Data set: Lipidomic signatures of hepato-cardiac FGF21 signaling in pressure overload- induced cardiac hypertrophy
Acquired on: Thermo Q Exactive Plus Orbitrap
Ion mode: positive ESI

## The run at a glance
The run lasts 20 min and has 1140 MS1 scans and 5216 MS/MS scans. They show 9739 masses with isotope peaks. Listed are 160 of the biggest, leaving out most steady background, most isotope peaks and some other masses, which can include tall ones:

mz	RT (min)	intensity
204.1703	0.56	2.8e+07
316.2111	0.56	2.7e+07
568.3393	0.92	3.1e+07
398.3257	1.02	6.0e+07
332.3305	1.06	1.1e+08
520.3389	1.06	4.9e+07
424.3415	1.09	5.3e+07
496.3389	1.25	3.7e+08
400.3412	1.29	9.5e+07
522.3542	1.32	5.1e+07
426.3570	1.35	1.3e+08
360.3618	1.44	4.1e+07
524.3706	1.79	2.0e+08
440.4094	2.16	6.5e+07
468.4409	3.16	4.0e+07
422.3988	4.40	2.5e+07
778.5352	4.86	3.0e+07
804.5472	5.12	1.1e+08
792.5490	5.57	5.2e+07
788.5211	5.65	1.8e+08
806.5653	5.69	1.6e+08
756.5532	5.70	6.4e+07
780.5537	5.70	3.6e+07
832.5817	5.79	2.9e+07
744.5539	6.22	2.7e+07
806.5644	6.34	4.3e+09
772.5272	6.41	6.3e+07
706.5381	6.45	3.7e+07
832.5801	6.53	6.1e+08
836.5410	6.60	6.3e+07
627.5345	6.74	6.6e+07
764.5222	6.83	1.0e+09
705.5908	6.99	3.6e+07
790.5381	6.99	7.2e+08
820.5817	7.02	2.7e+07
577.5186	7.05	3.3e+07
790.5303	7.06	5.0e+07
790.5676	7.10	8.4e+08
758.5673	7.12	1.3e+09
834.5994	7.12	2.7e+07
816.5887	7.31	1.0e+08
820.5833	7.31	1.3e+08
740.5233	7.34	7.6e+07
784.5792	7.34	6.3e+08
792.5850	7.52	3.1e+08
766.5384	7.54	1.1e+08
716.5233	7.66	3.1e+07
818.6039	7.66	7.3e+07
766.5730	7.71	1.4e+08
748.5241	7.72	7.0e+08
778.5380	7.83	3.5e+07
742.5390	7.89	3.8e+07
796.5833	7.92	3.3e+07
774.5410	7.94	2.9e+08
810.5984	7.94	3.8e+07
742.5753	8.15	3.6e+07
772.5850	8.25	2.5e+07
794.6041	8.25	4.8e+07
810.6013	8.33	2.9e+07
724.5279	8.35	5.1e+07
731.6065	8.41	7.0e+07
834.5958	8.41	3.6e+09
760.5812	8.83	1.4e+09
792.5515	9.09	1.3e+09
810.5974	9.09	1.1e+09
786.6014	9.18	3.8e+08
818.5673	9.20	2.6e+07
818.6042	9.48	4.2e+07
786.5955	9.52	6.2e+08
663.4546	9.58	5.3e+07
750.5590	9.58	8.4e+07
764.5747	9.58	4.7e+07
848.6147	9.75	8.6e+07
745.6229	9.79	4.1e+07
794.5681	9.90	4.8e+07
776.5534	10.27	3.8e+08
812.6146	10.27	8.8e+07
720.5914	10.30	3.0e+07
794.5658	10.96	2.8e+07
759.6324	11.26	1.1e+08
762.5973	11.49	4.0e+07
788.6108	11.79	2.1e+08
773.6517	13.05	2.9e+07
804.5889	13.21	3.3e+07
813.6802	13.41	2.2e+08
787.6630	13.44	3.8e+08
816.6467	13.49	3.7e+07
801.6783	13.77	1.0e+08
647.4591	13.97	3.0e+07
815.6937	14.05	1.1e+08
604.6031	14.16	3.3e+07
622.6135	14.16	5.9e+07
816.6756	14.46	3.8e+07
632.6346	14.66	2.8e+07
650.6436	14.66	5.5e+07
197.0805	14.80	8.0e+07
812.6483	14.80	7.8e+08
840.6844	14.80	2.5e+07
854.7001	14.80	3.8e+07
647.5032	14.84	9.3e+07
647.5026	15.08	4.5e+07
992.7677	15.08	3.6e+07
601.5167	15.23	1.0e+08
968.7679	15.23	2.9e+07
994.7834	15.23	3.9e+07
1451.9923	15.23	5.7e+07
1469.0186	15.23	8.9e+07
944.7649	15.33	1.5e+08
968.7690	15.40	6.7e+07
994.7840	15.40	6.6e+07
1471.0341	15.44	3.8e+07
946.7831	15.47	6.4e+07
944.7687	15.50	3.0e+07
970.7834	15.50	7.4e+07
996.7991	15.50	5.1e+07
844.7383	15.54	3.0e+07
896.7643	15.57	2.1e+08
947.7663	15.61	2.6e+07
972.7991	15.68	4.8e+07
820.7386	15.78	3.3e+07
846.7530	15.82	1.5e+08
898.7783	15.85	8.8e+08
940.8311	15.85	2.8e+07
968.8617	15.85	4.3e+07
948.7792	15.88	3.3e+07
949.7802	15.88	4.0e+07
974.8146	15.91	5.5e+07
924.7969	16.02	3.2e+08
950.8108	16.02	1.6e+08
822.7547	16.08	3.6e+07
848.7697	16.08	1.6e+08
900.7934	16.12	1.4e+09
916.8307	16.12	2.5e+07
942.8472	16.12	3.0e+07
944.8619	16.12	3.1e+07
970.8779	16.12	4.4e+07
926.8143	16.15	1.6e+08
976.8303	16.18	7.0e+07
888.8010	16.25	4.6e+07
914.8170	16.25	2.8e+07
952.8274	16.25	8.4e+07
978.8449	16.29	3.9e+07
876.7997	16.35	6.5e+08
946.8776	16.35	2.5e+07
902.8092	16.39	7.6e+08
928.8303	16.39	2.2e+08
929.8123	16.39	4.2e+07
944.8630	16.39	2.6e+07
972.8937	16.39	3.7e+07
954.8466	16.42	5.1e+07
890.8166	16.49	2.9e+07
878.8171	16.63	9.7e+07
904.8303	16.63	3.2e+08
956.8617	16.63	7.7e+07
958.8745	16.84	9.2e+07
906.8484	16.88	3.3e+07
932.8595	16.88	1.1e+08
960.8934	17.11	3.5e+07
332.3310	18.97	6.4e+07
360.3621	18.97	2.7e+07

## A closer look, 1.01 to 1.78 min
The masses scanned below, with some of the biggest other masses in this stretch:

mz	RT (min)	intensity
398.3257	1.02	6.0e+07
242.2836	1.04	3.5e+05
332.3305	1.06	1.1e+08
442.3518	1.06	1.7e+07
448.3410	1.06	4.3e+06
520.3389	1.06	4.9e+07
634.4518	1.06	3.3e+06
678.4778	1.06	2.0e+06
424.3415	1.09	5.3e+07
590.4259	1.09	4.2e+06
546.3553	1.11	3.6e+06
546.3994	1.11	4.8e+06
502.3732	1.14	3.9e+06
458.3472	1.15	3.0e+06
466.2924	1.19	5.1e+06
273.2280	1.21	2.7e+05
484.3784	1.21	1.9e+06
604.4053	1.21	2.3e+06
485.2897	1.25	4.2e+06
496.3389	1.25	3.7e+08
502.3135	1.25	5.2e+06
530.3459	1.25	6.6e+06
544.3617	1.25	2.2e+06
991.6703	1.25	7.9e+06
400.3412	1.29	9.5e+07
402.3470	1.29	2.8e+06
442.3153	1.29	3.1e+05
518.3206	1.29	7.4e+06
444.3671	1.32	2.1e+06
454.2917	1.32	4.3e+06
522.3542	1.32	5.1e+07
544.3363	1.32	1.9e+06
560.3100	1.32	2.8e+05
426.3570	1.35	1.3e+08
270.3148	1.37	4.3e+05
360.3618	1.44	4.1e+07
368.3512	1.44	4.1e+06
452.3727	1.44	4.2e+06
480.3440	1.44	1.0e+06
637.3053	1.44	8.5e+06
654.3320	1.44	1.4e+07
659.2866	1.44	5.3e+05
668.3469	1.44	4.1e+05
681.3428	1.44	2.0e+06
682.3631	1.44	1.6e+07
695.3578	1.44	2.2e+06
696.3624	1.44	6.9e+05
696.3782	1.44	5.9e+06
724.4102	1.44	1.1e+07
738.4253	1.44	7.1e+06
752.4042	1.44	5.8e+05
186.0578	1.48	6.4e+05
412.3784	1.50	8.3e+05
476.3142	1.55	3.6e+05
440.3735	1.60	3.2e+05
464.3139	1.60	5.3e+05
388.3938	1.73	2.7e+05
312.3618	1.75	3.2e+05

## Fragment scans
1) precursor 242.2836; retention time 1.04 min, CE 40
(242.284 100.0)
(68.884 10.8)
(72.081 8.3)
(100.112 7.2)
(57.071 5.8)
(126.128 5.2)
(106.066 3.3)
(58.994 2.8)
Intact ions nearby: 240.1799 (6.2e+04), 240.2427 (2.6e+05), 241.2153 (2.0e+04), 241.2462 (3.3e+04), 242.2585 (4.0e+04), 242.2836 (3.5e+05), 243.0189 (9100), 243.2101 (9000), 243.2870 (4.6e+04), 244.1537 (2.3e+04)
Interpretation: Tentative composition C16H36N+.

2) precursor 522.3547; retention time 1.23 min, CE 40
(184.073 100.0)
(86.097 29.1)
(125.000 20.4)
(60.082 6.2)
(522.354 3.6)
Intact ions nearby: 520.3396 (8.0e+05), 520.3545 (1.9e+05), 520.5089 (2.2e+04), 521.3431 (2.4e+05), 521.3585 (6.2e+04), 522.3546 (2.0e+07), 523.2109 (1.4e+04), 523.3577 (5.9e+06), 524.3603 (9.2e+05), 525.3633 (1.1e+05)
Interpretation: [M+H]+ of LPC 18:1, C26H52NO7P (rule-based lipid annotation). The chain is known only by its carbons and double bonds.
Fragment ions:
  522.354: C26H53NO7P+ (precursor)
  184.073: C5H15NO4P+
  125.000: C2H6O4P+
  86.097: C5H12N+
  60.082: C3H10N+

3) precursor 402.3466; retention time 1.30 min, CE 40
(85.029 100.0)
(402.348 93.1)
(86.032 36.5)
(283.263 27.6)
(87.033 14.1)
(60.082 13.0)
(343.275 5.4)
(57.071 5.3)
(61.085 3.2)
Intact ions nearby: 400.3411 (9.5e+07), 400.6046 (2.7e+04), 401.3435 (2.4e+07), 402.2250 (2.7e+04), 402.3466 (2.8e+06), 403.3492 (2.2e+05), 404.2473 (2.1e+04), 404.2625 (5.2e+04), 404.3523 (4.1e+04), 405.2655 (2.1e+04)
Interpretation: Small ions: 85.029 C4H5O2+, 60.082 C3H10N+, 57.071 C4H9+.

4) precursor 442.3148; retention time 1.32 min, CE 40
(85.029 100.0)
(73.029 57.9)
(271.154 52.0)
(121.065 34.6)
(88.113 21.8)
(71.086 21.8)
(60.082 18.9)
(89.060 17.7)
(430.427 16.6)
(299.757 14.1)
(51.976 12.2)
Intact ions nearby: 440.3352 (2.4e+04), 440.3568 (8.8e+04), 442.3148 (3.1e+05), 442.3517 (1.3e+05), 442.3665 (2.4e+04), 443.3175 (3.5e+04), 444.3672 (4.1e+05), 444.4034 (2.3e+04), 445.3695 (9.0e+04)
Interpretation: Level 3: CAR 17:2;O2 | C24H43NO6 | [M+H]+. The places of the oxygens and of any double bond are not determined.
Fragment ions:
  271.154: C14H23O5+
  121.065: C8H9O+
  88.113: C5H14N+
  85.029: C4H5O2+
  73.029: C3H5O2+
  71.086: C5H11+
  60.082: C3H10N+

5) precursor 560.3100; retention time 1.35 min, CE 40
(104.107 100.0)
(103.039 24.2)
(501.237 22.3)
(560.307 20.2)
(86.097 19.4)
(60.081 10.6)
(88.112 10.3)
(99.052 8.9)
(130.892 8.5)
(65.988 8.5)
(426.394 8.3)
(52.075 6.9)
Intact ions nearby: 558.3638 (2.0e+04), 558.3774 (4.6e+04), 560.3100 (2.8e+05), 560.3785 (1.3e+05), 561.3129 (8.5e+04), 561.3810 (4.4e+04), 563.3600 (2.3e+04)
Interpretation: Elutes with scan 2, and the two masses fit one molecule, C26H52NO7P, as [M+H]+ there and [M+K]+ here. Likely the lipid LPC 18:1 (C26H52NO7P, [M+K]+). (p = 0.85).
Fragment ions:
  560.307: C26H52KNO7P+ (precursor)
  501.237: C23H43KO7P+
  104.107: C5H14NO+
  103.039: C4H7O3+
  88.112: C5H14N+
  86.097: C5H12N+
  60.081: C3H10N+

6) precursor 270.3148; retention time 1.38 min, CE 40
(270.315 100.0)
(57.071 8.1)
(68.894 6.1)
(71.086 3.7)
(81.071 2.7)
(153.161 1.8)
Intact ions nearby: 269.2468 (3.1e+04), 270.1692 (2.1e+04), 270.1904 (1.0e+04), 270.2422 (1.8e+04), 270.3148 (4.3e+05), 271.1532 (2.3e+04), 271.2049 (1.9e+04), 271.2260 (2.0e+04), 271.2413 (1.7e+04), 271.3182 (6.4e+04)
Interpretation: The ion is C18H40N+. (p = 1.00). Likely class: Organonitrogen compounds.
Fragment ions:
  270.315: C18H40N+ (precursor)
  71.086: C5H11+
  57.071: C4H9+

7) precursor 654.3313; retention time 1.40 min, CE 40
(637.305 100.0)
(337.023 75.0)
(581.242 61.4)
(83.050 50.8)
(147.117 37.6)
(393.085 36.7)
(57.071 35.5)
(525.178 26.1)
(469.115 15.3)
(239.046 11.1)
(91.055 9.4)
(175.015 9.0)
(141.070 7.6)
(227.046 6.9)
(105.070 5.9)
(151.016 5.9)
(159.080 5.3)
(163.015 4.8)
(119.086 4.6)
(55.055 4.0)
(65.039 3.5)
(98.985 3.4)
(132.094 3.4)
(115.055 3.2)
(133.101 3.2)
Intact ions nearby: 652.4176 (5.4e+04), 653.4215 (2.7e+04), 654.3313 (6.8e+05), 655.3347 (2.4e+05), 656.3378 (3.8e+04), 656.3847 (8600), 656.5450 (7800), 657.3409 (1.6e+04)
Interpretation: Tentatively CC(C)(C)c1ccc(OP2(=O)OCC3(CO2)COP(=O)(Oc2ccc(C(C)(C)C)cc2C(C)(C)C)OC3)c(C(C)(C)C)c1 (C33H50O8P2, [M+NH4]+). (p = 0.51).
Possible structures for C33H50O8P2 [M+NH4]+ (probability):
  CC(C)(C)c1ccc(OP2(=O)OCC3(CO2)COP(=O)(Oc2ccc(C(C)(C)C)cc2C(C)(C)C)OC3)c(C(C)(C)C)c1 (51%)
  something else (49%)
Fragment ions:
  637.305: C33H51O8P2+
  581.242: C29H43O8P2+
  175.015: C6H8O4P+
  163.015: C5H8O4P+
  159.080: C11H11O+
  151.016: C4H8O4P+
  147.117: C11H15+
  141.070: C11H9+
  119.086: C9H11+
  105.070: C8H9+
  91.055: C7H7+
  83.050: C5H7O+
  57.071: C4H9+
  55.055: C4H7+

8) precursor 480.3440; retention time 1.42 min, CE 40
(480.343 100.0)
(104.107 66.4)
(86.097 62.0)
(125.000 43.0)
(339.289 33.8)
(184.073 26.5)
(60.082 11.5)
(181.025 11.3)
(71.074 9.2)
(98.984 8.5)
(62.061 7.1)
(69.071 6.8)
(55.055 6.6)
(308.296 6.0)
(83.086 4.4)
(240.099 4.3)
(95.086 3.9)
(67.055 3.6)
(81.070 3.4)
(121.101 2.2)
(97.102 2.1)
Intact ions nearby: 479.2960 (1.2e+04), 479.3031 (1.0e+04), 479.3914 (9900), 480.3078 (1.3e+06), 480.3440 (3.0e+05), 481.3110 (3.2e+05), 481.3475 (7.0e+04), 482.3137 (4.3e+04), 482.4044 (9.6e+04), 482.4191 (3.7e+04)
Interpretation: Tentative: LPC O-16:1 (C24H50NO6P, [M+H]+). Double-bond position and branching are not determined. Class: ether lysophosphatidylcholine.
Fragment ions:
  480.343: C24H51NO6P+ (precursor)
  339.289: C21H39O3+
  308.296: C20H38NO+
  240.099: C8H19NO5P+
  184.073: C5H15NO4P+
  125.000: C2H6O4P+
  104.107: C5H14NO+
  98.984: H4O4P+
  95.086: C7H11+
  86.097: C5H12N+
  83.086: C6H11+
  81.070: C6H9+

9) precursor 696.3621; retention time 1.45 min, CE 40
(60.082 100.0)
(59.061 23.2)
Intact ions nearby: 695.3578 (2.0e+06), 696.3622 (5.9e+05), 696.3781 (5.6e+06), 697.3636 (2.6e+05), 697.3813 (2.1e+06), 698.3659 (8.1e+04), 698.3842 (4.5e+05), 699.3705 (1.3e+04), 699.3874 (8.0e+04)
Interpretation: Small ions: 60.082 C3H10N+, 59.061 C2H7N2+. The spectrum may be mixed.

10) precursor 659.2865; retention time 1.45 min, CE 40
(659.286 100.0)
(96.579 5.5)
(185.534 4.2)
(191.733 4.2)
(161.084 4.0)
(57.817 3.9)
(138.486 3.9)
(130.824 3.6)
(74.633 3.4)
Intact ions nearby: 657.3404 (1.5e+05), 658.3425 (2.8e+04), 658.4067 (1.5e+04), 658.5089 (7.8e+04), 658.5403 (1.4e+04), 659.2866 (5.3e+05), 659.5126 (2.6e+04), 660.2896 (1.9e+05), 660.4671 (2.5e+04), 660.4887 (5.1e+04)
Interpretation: Appears at about the same time as scan 7, and together they fit one molecule, C33H50O8P2, as [M+NH4]+ there and [M+Na]+ here. The ion is then C33H50NaO8P2+.

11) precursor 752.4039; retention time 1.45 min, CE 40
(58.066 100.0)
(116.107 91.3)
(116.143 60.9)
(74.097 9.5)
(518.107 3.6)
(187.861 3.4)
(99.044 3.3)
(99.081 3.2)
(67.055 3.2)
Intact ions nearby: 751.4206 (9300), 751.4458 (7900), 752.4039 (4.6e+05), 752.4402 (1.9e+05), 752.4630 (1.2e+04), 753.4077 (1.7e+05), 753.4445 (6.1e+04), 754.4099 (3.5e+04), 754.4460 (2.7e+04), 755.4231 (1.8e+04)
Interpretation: Candidate ion formulas, none certain: C35H62NO16+, score 0.40. Small ions: 116.143 C7H18N+, 74.097 C4H12N+, 58.066 C3H8N+.

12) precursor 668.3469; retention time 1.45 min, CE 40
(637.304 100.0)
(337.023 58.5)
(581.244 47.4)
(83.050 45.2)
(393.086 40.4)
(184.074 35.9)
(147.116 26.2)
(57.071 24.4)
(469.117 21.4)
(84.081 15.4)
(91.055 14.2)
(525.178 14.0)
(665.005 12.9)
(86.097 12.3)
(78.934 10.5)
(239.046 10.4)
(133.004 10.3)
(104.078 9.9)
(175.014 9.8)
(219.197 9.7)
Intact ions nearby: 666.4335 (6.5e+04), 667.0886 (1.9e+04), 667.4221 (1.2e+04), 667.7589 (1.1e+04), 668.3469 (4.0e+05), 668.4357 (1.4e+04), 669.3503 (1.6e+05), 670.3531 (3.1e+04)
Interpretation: Small ions: 147.116 C11H15+, 91.055 C7H7+, 86.097 C5H12N+, 84.081 C5H10N+, 83.050 C5H7O+, 57.071 C4H9+.

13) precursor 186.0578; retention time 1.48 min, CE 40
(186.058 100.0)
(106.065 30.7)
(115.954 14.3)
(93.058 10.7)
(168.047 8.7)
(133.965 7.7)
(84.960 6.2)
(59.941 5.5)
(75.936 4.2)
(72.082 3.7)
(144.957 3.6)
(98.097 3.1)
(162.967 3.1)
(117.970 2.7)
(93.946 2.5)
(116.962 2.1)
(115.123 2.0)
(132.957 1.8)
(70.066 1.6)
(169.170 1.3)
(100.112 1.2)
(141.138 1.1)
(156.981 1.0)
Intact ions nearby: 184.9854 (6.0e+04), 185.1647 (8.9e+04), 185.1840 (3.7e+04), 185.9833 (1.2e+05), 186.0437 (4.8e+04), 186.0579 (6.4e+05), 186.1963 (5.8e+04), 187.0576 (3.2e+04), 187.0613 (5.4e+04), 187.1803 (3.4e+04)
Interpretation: Tentative composition C8H12NO2S+. This spectrum alone may not be enough to confirm it. (p = 0.70).
Fragment ions:
  186.058: C8H12NO2S+ (precursor)
  168.047: C8H10NOS+
  106.065: C7H8N+
  98.097: C6H12N+
  93.058: C6H7N+•
  72.082: C4H10N+
  70.066: C4H8N+

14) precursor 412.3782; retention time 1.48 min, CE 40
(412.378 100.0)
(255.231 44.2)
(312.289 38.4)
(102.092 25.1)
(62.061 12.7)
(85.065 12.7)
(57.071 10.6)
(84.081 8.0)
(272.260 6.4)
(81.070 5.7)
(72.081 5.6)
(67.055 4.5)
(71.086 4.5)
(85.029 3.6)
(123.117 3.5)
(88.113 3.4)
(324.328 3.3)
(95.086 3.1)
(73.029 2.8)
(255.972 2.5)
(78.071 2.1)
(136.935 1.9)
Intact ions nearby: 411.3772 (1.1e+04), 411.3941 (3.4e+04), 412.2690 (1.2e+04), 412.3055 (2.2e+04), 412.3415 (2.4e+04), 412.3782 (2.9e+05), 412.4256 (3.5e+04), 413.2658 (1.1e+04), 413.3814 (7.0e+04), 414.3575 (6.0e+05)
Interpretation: Tentative composition C25H50NO3+. (p = 0.70).
Fragment ions:
  412.378: C25H50NO3+ (precursor)
  324.328: C21H42NO+
  312.289: C19H38NO2+
  272.260: C16H34NO2+
  255.231: C16H31O2+
  123.117: C9H15+
  102.092: C5H12NO+
  95.086: C7H11+
  88.113: C5H14N+
  85.065: C5H9O+
  85.029: C4H5O2+
  84.081: C5H10N+
  81.070: C6H9+
  73.029: C3H5O2+
  72.081: C4H10N+
  71.086: C5H11+
  67.055: C5H7+
  62.061: C2H8NO+
  57.071: C4H9+

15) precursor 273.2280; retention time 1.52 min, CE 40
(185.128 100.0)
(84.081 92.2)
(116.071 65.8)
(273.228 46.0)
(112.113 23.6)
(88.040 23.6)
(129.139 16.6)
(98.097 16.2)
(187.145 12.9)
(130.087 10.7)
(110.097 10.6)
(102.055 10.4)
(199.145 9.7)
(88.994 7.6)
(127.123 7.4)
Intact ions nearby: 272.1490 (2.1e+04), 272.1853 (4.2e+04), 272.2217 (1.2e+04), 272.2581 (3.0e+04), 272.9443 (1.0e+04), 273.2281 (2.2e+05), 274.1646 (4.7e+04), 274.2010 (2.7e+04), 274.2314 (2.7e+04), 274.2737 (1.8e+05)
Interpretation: Likely formula C13H28N4O2 ([M+H]+, ion C13H29N4O2+). (p = 0.79).
Fragment ions:
  273.228: C13H29N4O2+ (precursor)
  199.145: C10H19N2O2+
  187.145: C9H19N2O2+
  185.128: C9H17N2O2+
  130.087: C6H12NO2+
  129.139: C7H17N2+
  127.123: C7H15N2+
  116.071: C5H10NO2+
  112.113: C7H14N+
  110.097: C7H12N+
  102.055: C4H8NO2+
  98.097: C6H12N+
  88.040: C3H6NO2+
  84.081: C5H10N+

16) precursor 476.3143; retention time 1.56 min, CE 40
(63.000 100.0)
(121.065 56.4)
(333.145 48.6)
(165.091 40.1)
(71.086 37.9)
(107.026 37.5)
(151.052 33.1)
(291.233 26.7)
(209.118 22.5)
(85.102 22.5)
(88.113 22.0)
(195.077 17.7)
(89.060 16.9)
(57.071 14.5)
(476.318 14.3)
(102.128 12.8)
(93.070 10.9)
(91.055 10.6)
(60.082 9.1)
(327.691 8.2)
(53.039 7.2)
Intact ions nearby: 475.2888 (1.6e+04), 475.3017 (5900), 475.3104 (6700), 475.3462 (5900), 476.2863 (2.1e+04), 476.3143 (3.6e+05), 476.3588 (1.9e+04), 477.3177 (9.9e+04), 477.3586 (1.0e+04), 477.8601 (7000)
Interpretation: Small ions: 102.128 C6H16N+, 93.070 C7H9+, 91.055 C7H7+, 89.060 C4H9O2+, 88.113 C5H14N+, 85.102 C6H13+, 71.086 C5H11+, 60.082 C3H10N+, 57.071 C4H9+, 53.039 C4H5+.

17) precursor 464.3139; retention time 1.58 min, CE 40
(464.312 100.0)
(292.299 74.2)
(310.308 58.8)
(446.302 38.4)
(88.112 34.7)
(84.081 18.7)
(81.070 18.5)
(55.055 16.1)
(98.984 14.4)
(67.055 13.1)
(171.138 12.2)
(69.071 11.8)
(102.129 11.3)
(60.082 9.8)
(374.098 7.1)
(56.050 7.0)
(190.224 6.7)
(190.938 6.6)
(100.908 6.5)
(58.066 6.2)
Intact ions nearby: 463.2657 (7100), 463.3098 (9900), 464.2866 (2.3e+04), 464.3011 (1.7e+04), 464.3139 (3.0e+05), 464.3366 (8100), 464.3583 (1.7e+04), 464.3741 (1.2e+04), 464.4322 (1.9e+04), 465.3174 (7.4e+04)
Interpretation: The ion is C23H47NO6P+. (p = 0.97). Likely class: Glycerophospholipids.
Fragment ions:
  464.312: C23H47NO6P+ (precursor)
  446.302: C23H45NO5P+
  171.138: C10H19O2+
  102.129: C6H16N+
  98.984: H4O4P+
  88.112: C5H14N+
  84.081: C5H10N+
  81.070: C6H9+
  69.071: C5H9+
  67.055: C5H7+
  60.082: C3H10N+
  58.066: C3H8N+
  56.050: C3H6N+
  55.055: C4H7+

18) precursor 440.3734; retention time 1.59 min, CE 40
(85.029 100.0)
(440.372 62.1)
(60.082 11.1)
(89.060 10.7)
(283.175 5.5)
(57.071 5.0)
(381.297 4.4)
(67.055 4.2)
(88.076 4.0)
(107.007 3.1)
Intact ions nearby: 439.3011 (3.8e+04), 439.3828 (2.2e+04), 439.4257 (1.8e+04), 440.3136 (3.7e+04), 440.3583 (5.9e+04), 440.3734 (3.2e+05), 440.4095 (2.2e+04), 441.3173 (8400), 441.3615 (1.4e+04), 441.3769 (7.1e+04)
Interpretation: Candidate ion formulas, none certain: C26H50NO4+, score 0.89. The first would be C26H49NO4 as [M+H]+. Assuming C26H50NO4+: fragments: 85.029 C4H5O2+, 67.055 C5H7+, 60.082 C3H10N+, 57.071 C4H9+.

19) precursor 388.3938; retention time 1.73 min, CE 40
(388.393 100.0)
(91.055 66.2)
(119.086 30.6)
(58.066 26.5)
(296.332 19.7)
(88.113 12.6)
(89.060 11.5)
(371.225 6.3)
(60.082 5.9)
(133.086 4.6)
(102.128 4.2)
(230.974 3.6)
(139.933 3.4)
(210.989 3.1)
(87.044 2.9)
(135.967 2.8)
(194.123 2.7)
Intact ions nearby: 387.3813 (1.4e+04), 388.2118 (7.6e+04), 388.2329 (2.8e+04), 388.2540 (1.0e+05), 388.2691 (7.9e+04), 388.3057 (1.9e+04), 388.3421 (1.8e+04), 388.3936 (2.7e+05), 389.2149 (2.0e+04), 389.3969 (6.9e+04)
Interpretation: Likely N-Benzyldimethylstearyl ammonium, CCCCCCCCCCCCCCCCCC[N+](C)(C)Cc1ccccc1 or a close isomer (C27H50N, [M]+). (p = 0.80) Likely class: Benzene and substituted derivatives. The spectrum may be mixed.
Fragment ions:
  388.393: C27H50N+ (precursor)
  296.332: C20H42N+
  119.086: C9H11+
  102.128: C6H16N+
  91.055: C7H7+
  88.113: C5H14N+
  60.082: C3H10N+
  58.066: C3H8N+

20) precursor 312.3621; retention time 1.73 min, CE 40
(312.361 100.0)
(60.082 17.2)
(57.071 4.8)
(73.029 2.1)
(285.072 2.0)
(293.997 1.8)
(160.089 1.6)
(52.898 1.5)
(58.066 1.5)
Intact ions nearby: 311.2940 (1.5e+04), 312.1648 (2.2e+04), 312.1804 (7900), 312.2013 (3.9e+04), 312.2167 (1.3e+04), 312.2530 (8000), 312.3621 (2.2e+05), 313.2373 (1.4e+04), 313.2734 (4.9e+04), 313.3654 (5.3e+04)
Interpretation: Likely trimethyl(octadecyl)azanium, CCCCCCCCCCCCCCCCCC[N+](C)(C)C or a close isomer (C21H46N, [M]+). (p = 0.74). Likely class: Organonitrogen compounds.
Fragment ions:
  312.361: C21H46N+ (precursor)
  60.082: C3H10N+
  58.066: C3H8N+
  57.071: C4H9+

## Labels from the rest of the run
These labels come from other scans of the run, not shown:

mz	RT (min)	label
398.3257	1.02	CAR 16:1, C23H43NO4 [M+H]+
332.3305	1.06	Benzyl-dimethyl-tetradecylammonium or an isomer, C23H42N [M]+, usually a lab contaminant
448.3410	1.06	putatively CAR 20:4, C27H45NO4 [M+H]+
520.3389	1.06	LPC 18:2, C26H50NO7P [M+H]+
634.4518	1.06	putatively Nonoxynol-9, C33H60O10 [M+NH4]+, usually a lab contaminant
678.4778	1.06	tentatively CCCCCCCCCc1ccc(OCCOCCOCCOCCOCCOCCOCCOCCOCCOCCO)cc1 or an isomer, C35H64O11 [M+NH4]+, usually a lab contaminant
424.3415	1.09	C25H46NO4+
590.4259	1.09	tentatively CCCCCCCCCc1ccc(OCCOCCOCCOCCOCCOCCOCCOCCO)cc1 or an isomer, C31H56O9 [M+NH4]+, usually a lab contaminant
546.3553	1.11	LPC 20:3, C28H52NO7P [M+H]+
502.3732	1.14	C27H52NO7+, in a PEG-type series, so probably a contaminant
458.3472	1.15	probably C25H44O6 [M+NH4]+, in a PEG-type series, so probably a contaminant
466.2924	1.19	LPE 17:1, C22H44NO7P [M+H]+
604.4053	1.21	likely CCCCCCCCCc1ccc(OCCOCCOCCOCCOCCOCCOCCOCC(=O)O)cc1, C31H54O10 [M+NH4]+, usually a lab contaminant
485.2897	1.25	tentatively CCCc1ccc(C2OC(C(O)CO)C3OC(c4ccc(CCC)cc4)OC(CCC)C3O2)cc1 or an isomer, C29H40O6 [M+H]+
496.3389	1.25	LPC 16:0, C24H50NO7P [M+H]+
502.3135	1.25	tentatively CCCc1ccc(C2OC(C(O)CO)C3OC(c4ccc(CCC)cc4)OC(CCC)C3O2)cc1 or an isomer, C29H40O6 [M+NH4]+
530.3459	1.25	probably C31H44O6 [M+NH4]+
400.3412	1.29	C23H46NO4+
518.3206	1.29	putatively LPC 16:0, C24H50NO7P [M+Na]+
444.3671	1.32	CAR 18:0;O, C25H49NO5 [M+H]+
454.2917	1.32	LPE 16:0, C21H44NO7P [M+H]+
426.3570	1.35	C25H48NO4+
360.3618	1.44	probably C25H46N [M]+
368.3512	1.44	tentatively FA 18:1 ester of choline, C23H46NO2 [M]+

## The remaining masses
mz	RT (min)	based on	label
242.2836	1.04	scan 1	tentatively C16H36N+
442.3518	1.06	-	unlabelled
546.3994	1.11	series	probably a PEG-type polymer or detergent, in a series 44.026 Da apart in neutral mass
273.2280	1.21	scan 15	probably C13H28N4O2 [M+H]+
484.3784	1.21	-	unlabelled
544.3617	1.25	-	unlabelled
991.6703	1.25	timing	probably [2M+H]+ of the molecule that gives 496.3389 (LPC 16:0)
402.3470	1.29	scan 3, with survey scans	probably an isotope peak of 400.3412
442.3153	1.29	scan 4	CAR 17:2;O2, C24H43NO6 [M+H]+
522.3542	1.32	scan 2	LPC 18:1, C26H52NO7P [M+H]+
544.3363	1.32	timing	probably [M+Na]+ of the molecule that gives 522.3542 (LPC 18:1)
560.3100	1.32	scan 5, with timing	probably [M+K]+ of the molecule that gives 522.3542 (LPC 18:1)
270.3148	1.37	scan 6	C18H40N+
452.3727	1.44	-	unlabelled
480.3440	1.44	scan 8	tentatively LPC O-16:1 or an isomer, C24H50NO6P [M+H]+
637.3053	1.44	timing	probably [M+H]+ of the molecule that gives 654.3320 (C33H50O8P2), usually a lab contaminant
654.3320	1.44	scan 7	tentatively CC(C)(C)c1ccc(OP2(=O)OCC3(CO2)COP(=O)(Oc2ccc(C(C)(C)C)cc2C(C)(C)C)OC3)c(C(C)(C)C)c1, C33H50O8P2 [M+NH4]+, usually a lab contaminant
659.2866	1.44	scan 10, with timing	probably [M+Na]+ of the molecule that gives 654.3320 (C33H50O8P2), usually a lab contaminant
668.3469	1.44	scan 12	unlabelled
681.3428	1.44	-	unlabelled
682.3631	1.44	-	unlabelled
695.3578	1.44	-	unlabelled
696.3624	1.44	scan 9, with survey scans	probably an isotope peak of 695.3578
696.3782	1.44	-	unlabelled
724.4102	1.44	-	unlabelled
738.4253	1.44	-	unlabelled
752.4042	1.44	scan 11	unlabelled
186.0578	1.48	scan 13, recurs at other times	tentatively C8H12NO2S+ (perhaps background, or a peak's tail)
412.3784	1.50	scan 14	tentatively C25H50NO3+
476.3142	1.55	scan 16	unlabelled
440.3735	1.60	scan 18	unlabelled
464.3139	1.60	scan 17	C23H47NO6P+
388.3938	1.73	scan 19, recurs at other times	likely N-Benzyldimethylstearyl ammonium or an isomer, C27H50N [M]+ (the spectrum may be mixed), usually a lab contaminant (perhaps background, or a peak's tail)
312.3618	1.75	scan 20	likely trimethyl(octadecyl)azanium or an isomer, C21H46N [M]+, usually a lab contaminant

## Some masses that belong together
- At 1.25 min, 2 masses probably come from one molecule, LPC 16:0 (C24H50NO7P): 496.3389 [M+H]+ and 991.6703 [2M+H]+.
- At 1.32 min, 3 masses probably come from one molecule, LPC 18:1 (C26H52NO7P): 522.3542 [M+H]+, 544.3363 [M+Na]+ and 560.3100 [M+K]+.
- At 1.44 min, 3 masses probably come from one molecule, tentatively CC(C)(C)c1ccc(OP2(=O)OCC3(CO2)COP(=O)(Oc2ccc(C(C)(C)C)cc2C(C)(C)C)OC3)c(C(C)(C)C)c1 (C33H50O8P2), usually a lab contaminant: 654.3320 [M+NH4]+, 637.3053 [M+H]+ and 659.2866 [M+Na]+.